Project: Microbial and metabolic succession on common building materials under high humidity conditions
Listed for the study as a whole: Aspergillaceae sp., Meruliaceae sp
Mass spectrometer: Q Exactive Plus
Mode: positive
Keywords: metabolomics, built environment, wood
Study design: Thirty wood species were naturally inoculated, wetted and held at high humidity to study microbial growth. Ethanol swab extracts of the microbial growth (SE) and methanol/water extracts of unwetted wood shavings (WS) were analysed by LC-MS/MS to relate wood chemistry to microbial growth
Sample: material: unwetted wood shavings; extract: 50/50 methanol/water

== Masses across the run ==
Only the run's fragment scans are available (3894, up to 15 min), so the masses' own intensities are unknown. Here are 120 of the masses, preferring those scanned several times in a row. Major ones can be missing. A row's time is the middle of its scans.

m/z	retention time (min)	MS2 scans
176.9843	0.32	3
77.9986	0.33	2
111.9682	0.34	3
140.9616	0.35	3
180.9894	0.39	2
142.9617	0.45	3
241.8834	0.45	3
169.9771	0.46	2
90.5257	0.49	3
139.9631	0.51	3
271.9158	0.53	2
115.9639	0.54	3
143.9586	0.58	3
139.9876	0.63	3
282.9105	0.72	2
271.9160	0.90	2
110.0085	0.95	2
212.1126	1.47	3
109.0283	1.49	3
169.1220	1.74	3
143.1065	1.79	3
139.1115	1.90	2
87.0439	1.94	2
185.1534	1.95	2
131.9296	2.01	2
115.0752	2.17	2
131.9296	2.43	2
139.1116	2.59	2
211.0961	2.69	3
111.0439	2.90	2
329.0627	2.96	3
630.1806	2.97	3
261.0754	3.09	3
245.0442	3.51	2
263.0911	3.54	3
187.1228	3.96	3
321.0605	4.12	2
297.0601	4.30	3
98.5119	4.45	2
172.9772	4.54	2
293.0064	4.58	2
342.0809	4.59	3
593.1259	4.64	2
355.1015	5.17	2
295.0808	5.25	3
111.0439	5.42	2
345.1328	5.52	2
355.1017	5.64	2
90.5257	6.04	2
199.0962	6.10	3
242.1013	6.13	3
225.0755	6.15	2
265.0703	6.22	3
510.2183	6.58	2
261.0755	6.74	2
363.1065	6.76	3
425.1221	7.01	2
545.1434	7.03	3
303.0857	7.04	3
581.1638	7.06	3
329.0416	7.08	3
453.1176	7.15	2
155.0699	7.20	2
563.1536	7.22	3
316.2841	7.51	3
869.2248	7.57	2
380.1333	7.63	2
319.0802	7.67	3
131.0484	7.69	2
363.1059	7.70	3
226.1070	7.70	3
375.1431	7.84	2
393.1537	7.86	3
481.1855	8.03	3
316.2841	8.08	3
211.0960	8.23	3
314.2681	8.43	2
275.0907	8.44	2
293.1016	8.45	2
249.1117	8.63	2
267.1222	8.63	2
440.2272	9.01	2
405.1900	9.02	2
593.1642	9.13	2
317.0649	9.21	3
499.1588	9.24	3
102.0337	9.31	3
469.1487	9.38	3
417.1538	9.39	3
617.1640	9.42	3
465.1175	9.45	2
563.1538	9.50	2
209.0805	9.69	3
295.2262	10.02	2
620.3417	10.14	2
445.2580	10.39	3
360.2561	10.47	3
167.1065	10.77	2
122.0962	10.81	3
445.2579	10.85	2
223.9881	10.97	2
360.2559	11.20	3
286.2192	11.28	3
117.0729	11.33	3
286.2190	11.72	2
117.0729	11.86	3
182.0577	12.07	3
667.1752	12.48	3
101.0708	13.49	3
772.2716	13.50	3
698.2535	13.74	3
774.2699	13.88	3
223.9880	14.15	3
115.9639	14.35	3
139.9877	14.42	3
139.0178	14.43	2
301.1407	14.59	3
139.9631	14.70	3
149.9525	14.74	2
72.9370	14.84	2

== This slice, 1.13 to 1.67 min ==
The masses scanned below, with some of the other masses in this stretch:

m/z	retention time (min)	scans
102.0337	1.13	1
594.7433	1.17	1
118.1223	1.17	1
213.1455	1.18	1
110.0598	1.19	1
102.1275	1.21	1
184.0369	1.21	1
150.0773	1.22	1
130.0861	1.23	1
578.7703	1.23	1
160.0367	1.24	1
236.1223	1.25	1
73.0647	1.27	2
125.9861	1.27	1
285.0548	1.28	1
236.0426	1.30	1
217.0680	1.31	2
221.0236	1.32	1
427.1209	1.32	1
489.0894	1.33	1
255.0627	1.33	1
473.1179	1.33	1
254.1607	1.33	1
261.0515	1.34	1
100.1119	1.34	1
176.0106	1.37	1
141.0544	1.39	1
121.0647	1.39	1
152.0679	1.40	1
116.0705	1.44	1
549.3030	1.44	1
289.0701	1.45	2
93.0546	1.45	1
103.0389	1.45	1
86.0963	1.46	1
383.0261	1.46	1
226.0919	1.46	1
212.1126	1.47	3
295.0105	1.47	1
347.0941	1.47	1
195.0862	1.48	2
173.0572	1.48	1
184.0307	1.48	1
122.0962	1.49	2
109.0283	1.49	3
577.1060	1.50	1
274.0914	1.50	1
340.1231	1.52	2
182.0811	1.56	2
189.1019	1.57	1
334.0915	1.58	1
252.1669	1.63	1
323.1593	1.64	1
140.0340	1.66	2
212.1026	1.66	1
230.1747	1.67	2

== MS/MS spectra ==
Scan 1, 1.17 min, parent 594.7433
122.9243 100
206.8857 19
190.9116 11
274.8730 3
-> Reads as inorganic or metal-containing ion.

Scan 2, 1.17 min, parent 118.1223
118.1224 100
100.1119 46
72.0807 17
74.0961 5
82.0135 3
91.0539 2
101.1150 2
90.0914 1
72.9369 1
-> Ion C6H16NO+, likely [M+H]+ of C6H15NO; structure open.
Chance of each structure for C6H15NO [M+H]+:
- 0.37 N,N-Diethylethanolamine, CCN(CC)CCO
- 0.07 3-(ethylamino)butan-2-ol, CCNC(C)C(C)O
- 0.56 other
Assigned peaks:
- 118.1224 C6H16NO+ (precursor)
- 100.1119 C6H14N+ (H2O lost)
- 74.0961 C4H12N+ (C2H4O lost)
- 72.0807 C4H10N+ (C2H6O lost)

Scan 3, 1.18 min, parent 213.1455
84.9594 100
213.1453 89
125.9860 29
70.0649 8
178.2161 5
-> Reads as inorganic or metal-containing ion. This scan alone may not settle the call.

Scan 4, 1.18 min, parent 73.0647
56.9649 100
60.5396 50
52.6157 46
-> Ion formula C4H9O+; adduct and structure open. This scan alone may not settle the call.

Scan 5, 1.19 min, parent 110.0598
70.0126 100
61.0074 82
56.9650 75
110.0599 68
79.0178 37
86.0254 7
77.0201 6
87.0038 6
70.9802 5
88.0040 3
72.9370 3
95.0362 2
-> Tentative composition C6H8NO+. May be an in-source fragment.

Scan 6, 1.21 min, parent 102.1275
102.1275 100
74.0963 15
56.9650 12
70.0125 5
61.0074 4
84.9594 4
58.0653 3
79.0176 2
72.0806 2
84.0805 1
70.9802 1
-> Tentatively Triethylamine, CCN(CC)CC (C6H15N, [M+H]+).

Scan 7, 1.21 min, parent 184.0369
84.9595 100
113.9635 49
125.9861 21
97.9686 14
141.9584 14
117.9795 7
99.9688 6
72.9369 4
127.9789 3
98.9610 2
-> Ion formula C6H11KNO3+; adduct and structure open. Another ion of the same compound would help confirm this. Some main peaks are unassigned, so the spectrum may be mixed.

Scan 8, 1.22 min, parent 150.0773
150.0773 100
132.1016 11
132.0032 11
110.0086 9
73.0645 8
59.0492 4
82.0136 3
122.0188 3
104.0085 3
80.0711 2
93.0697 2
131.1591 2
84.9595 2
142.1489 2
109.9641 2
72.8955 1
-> Tentative composition C6H8N5+.

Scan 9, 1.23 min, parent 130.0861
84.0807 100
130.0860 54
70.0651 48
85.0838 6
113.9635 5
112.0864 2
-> Ion C6H12NO2+, likely [M+H]+ of C6H11NO2; structure open. Likely class: Carboxylic acids and derivatives.
Chance of each structure for C6H11NO2 [M+H]+:
- 0.35 Pipecolic acid, O=C(O)C1CCCCN1
- 0.04 N-Methyl-L-proline, CN1CCCC1C(=O)O
- 0.61 other
Assigned peaks:
- 130.0860 C6H12NO2+ (precursor)
- 84.0807 C5H10N+ (CH2O2 lost)
- 70.0651 C4H8N+ (C2H4O2 lost)

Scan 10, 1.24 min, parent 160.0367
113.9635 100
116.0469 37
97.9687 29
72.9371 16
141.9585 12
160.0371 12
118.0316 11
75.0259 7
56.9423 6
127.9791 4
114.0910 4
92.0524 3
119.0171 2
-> Ion formula C7H7NNaO2+; adduct and structure open. Another ion of the same compound would help confirm this. Some main peaks are unassigned, so the spectrum may be mixed.

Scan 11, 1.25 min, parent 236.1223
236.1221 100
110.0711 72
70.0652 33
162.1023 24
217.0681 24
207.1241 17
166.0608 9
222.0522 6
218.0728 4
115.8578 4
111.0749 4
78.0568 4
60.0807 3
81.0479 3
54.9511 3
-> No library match. No confident formula. Small ions: 162.1023 C9H12N3+, 110.0711 C5H8N3+, 70.0652 C4H8N+.

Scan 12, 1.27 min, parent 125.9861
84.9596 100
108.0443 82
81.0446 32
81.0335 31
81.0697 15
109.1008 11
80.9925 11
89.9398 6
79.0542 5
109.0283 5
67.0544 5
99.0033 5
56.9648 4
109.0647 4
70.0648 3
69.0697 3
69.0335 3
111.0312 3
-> Reads as inorganic or metal-containing ion. This scan alone may not settle the call.

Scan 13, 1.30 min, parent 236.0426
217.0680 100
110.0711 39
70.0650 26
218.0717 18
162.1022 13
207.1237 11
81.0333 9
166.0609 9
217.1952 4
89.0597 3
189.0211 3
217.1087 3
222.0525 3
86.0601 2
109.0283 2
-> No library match. No confident formula. Small ions: 110.0711 C5H8N3+, 81.0333 C5H5O+, 70.0650 C4H8N+.

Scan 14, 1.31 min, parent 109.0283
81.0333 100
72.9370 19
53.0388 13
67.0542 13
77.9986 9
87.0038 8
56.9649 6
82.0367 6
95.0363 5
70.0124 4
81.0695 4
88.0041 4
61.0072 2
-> Ion formula C6H5O2+; adduct and structure open. May be an in-source fragment.
Assigned peaks:
- 81.0333 C5H5O+ (CO lost)
- 53.0388 C4H5+ (C2O2 lost)

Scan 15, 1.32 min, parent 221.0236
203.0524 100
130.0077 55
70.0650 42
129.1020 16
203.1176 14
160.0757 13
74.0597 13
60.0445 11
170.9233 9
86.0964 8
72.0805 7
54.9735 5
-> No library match. No confident formula. Small ions: 74.0597 C3H8NO+, 70.0650 C4H8N+, 60.0445 C2H6NO+.

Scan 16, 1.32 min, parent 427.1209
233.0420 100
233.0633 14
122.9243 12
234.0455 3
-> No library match. Formula candidates: C23H23O6S+, score 0.15.

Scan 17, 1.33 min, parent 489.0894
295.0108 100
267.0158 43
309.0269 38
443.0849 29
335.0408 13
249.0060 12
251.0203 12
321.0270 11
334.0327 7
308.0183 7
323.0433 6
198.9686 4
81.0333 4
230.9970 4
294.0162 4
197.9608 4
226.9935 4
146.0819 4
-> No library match. No confident formula. Losses from the precursor: CH2O2 to 443.0849, C6H12O6 to 309.0269.

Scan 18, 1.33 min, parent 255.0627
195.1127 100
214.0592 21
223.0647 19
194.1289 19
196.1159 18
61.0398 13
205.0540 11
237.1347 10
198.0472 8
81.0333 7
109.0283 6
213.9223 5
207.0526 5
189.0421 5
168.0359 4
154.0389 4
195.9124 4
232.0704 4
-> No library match. No confident formula. Small ions: 109.0283 C6H5O2+, 81.0333 C5H5O+.

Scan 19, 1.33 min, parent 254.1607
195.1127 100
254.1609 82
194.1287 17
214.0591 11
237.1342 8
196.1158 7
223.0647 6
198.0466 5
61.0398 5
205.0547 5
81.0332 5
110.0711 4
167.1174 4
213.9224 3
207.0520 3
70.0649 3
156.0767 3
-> Tentatively Verpacamide A, NC(N)=NCCCC1NC(=O)C2CCCN2C1=O or a related isomer (C11H19N5O2, [M+H]+). Likely class: Carboxylic acids and derivatives.
Assigned peaks:
- 254.1609 C11H20N5O2+ (precursor)
- 237.1342 C11H17N4O2+ (NH3 lost)
- 195.1127 C10H15N2O2+ (CH5N3 lost)
- 194.1287 C10H16N3O+ (CH4N2O lost)
- 110.0711 C5H8N3+ (C6H12N2O2 lost)
- 81.0332 C5H5O+ (C6H15N5O lost)

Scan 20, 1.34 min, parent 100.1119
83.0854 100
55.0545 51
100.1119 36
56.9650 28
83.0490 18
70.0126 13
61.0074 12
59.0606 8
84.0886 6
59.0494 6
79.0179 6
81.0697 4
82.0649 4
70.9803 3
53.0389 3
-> Ion formula C6H14N+; adduct and structure open.
Assigned peaks:
- 100.1119 C6H14N+ (precursor)
- 83.0854 C6H11+ (NH3 lost)
- 55.0545 C4H7+ (C2H7N lost)

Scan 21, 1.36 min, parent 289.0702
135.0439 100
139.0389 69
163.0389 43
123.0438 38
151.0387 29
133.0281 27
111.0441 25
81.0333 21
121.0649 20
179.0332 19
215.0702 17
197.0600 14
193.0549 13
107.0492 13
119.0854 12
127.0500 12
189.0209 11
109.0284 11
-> Ion C15H13O6+, likely [M+H]+ of C15H12O6; structure open.
Chance of each structure for C15H12O6 [M+H]+:
- 0.06 O=C1c2cc(O)c(O)cc2OCC1c1ccc(O)c(O)c1 (in silico)
- 0.05 O=C1c2ccc(O)cc2OCC1c1cc(O)c(O)c(O)c1
- 0.03 O=C1c2cc(O)cc(O)c2OCC1c1ccc(O)c(O)c1
- 0.86 other
Assigned peaks:
- 215.0702 C13H11O3+ (C2H2O3 lost)
- 197.0600 C13H9O2+ (C2H4O4 lost)
- 179.0332 C9H7O4+ (C6H6O2 lost)
- 163.0389 C9H7O3+ (C6H6O3 lost)
- 151.0387 C8H7O3+ (C7H6O3 lost)
- 139.0389 C7H7O3+ (C8H6O3 lost)
- 135.0439 C8H7O2+ (C7H6O4 lost)
- 133.0281 C8H5O2+ (C7H8O4 lost)
- 123.0438 C7H7O2+ (C8H6O4 lost)
- 121.0649 C8H9O+ (C7H4O5 lost)
- 111.0441 C6H7O2+ (C9H6O4 lost)
- 109.0284 C6H5O2+ (C9H8O4 lost)
- 107.0492 C7H7O+ (C8H6O5 lost)
- 81.0333 C5H5O+

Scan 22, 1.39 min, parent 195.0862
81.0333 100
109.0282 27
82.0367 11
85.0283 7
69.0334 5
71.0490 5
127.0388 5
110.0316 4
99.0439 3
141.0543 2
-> Level 3: C7H14O6 | [M+H]+ | Quebrachitol or isomer | COC1C(O)C(O)C(O)C(O)C1O.
Assigned peaks:
- 127.0388 C6H7O3+
- 109.0282 C6H5O2+
- 99.0439 C5H7O2+
- 85.0283 C4H5O2+
- 81.0333 C5H5O+
- 71.0490 C4H7O+ (C3H8O5 lost)
- 69.0334 C4H5O+

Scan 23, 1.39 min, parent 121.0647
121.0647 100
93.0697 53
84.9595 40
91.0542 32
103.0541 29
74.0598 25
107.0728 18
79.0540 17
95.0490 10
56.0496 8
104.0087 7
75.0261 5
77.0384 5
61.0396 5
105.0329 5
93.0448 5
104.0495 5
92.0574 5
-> Ion formula C8H9O+; adduct and structure open.
Assigned peaks:
- 121.0647 C8H9O+ (precursor)
- 105.0329 C7H5O+ (CH4 lost)
- 103.0541 C8H7+ (H2O lost)
- 95.0490 C6H7O+ (C2H2 lost)
- 93.0697 C7H9+ (CO lost)
- 91.0542 C7H7+ (CH2O lost)
- 79.0540 C6H7+ (C2H2O lost)
- 77.0384 C6H5+ (C2H4O lost)

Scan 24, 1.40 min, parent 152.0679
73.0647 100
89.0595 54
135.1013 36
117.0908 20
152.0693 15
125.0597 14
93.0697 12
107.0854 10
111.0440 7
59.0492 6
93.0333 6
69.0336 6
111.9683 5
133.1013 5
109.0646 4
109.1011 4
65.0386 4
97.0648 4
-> Tentative composition C6H11NNaO2+.
Assigned peaks:
- 152.0693 C6H11NNaO2+ (precursor)
- 111.0440 C6H7O2+
- 93.0333 C6H5O+
- 89.0595 C4H9O2+ (C2H2NNa lost)
- 73.0647 C4H9O+ (C2H2NNaO lost)
- 69.0336 C4H5O+ (C2H6NNaO lost)
- 59.0492 C3H7O+ (C3H4NNaO lost)

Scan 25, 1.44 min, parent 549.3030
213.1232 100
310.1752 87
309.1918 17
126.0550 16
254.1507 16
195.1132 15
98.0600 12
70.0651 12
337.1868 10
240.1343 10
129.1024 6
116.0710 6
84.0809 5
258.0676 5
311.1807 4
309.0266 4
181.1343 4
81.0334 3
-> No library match. No confident formula. Small ions: 129.1024 C6H13N2O+, 126.0550 C6H8NO2+, 116.0710 C5H10NO2+, 98.0600 C5H8NO+, 84.0809 C5H10N+, 70.0651 C4H8N+.

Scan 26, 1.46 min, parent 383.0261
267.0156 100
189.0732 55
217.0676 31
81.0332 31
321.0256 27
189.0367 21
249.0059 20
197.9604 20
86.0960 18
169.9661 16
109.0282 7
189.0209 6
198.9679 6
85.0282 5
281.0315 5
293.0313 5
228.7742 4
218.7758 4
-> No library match. No confident formula. Small ions: 109.0282 C6H5O2+, 86.0960 C5H12N+, 81.0332 C5H5O+.

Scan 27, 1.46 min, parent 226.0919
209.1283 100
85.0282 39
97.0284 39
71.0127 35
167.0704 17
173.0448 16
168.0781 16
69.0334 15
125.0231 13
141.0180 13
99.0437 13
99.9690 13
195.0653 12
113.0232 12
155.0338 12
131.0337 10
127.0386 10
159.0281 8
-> Ion C7H16NO7+, likely [M+NH4]+ of C7H12O7; structure open. This scan alone may not settle the call.
Assigned peaks:
- 173.0448 C7H9O5+ (2 H2O + NH3 lost)
- 159.0281 C6H7O5+
- 155.0338 C7H7O4+
- 141.0180 C6H5O4+
- 131.0337 C5H7O4+
- 127.0386 C6H7O3+
- 125.0231 C6H5O3+
- 113.0232 C5H5O3+
- 99.0437 C5H7O2+
- 97.0284 C5H5O2+
- 85.0282 C4H5O2+
- 71.0127 C3H3O2+
- 69.0334 C4H5O+

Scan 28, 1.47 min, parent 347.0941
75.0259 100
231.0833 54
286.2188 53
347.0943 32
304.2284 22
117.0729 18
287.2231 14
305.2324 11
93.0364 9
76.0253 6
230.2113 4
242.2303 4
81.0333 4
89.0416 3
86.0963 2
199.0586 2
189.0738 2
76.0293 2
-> Ion formula C12H20NaO10+; adduct and structure open. Another ion of the same compound would help confirm this. Some main peaks are unassigned, so the spectrum may be mixed.

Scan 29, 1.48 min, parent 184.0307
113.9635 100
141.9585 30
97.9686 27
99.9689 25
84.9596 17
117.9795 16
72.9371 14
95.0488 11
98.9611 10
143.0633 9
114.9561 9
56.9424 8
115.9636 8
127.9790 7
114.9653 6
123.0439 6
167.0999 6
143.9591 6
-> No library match. No confident formula. Small ions: 123.0439 C7H7O2+.

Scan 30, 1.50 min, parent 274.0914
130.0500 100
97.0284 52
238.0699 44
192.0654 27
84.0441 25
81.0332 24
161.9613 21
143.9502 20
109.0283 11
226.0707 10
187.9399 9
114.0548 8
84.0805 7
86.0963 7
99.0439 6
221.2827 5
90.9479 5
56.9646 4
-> Tentative composition C11H16NO7+.
Assigned peaks:
- 238.0699 C11H12NO5+ (2 H2O lost)
- 226.0707 C10H12NO5+ (CH4O2 lost)
- 192.0654 C10H10NO3+
- 130.0500 C5H8NO3+ (C6H8O4 lost)
- 114.0548 C5H8NO2+ (C6H8O5 lost)
- 109.0283 C6H5O2+ (C5H11NO5 lost)
- 99.0439 C5H7O2+ (C6H9NO5 lost)
- 97.0284 C5H5O2+ (C6H11NO5 lost)
- 86.0963 C5H12N+ (C6H4O7 lost)
- 84.0805 C5H10N+ (C6H6O7 lost)
- 84.0441 C4H6NO+ (C7H10O6 lost)
- 81.0332 C5H5O+ (C6H11NO6 lost)

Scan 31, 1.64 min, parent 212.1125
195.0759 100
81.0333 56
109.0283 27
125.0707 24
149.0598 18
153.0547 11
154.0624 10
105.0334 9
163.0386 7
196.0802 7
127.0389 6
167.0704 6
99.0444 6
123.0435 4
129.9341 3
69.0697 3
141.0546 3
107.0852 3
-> This mass peaks at the same time as that of scan 22, and together they fit one molecule, C7H14O6, as [M+H]+ there and [M+NH4]+ here. That would make the ion C7H18NO6+.

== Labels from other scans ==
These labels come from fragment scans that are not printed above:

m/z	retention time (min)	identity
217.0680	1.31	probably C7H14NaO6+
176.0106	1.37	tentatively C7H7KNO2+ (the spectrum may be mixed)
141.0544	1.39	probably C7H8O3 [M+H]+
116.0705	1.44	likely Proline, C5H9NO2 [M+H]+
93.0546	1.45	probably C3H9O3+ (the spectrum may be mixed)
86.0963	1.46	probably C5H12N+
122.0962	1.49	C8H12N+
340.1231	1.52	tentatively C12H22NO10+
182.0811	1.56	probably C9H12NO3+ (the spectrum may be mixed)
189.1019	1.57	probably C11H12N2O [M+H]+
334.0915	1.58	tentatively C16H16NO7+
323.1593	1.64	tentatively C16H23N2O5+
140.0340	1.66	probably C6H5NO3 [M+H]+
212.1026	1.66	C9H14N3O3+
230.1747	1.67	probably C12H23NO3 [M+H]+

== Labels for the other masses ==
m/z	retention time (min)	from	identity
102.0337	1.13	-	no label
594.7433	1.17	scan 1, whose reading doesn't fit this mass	no label
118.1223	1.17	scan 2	probably C6H15NO [M+H]+
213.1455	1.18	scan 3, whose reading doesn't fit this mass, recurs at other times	no label (perhaps background, or a peak's tail)
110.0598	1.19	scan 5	tentatively C6H8NO+
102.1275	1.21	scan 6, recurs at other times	tentatively Triethylamine, C6H15N [M+H]+, usually a lab contaminant (perhaps background, or a peak's tail)
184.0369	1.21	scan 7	probably C6H11KNO3+ (the spectrum may be mixed)
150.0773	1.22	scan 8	tentatively C6H8N5+
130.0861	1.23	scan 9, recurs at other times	probably C6H11NO2 [M+H]+ (perhaps background, or a peak's tail)
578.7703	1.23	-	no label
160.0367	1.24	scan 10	probably C7H7NNaO2+ (the spectrum may be mixed)
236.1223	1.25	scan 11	no label
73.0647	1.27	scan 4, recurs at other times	probably C4H9O+ (perhaps background, or a peak's tail)
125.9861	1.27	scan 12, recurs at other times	probably an inorganic or metal-containing ion (perhaps background, or a peak's tail)
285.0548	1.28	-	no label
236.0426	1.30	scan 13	no label
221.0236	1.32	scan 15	no label
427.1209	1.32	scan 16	no label
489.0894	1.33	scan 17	no label
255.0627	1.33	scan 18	no label
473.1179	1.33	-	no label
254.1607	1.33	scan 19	tentatively Verpacamide A or an isomer, C11H19N5O2 [M+H]+
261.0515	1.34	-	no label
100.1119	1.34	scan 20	C6H14N+
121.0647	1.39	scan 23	C8H9O+
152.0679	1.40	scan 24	tentatively C6H11NNaO2+
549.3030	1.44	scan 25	no label
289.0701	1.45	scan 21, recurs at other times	probably C15H12O6 [M+H]+ (perhaps background, or a peak's tail)
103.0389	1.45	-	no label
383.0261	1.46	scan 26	no label
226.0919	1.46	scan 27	probably C7H12O7 [M+NH4]+
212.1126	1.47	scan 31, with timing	probably [M+NH4]+ of the molecule that gives 195.0862 (tentatively Quebrachitol or an isomer)
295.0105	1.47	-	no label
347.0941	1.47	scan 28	probably C12H20NaO10+ (the spectrum may be mixed)
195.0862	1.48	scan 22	tentatively Quebrachitol or an isomer, C7H14O6 [M+H]+
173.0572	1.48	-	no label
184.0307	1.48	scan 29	no label
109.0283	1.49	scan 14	C6H5O2+
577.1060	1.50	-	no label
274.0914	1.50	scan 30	tentatively C11H16NO7+
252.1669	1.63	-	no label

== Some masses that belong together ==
- At 1.48 min, 2 masses probably come from one molecule, tentatively Quebrachitol or an isomer (C7H14O6): 195.0862 [M+H]+ and 212.1126 [M+NH4]+.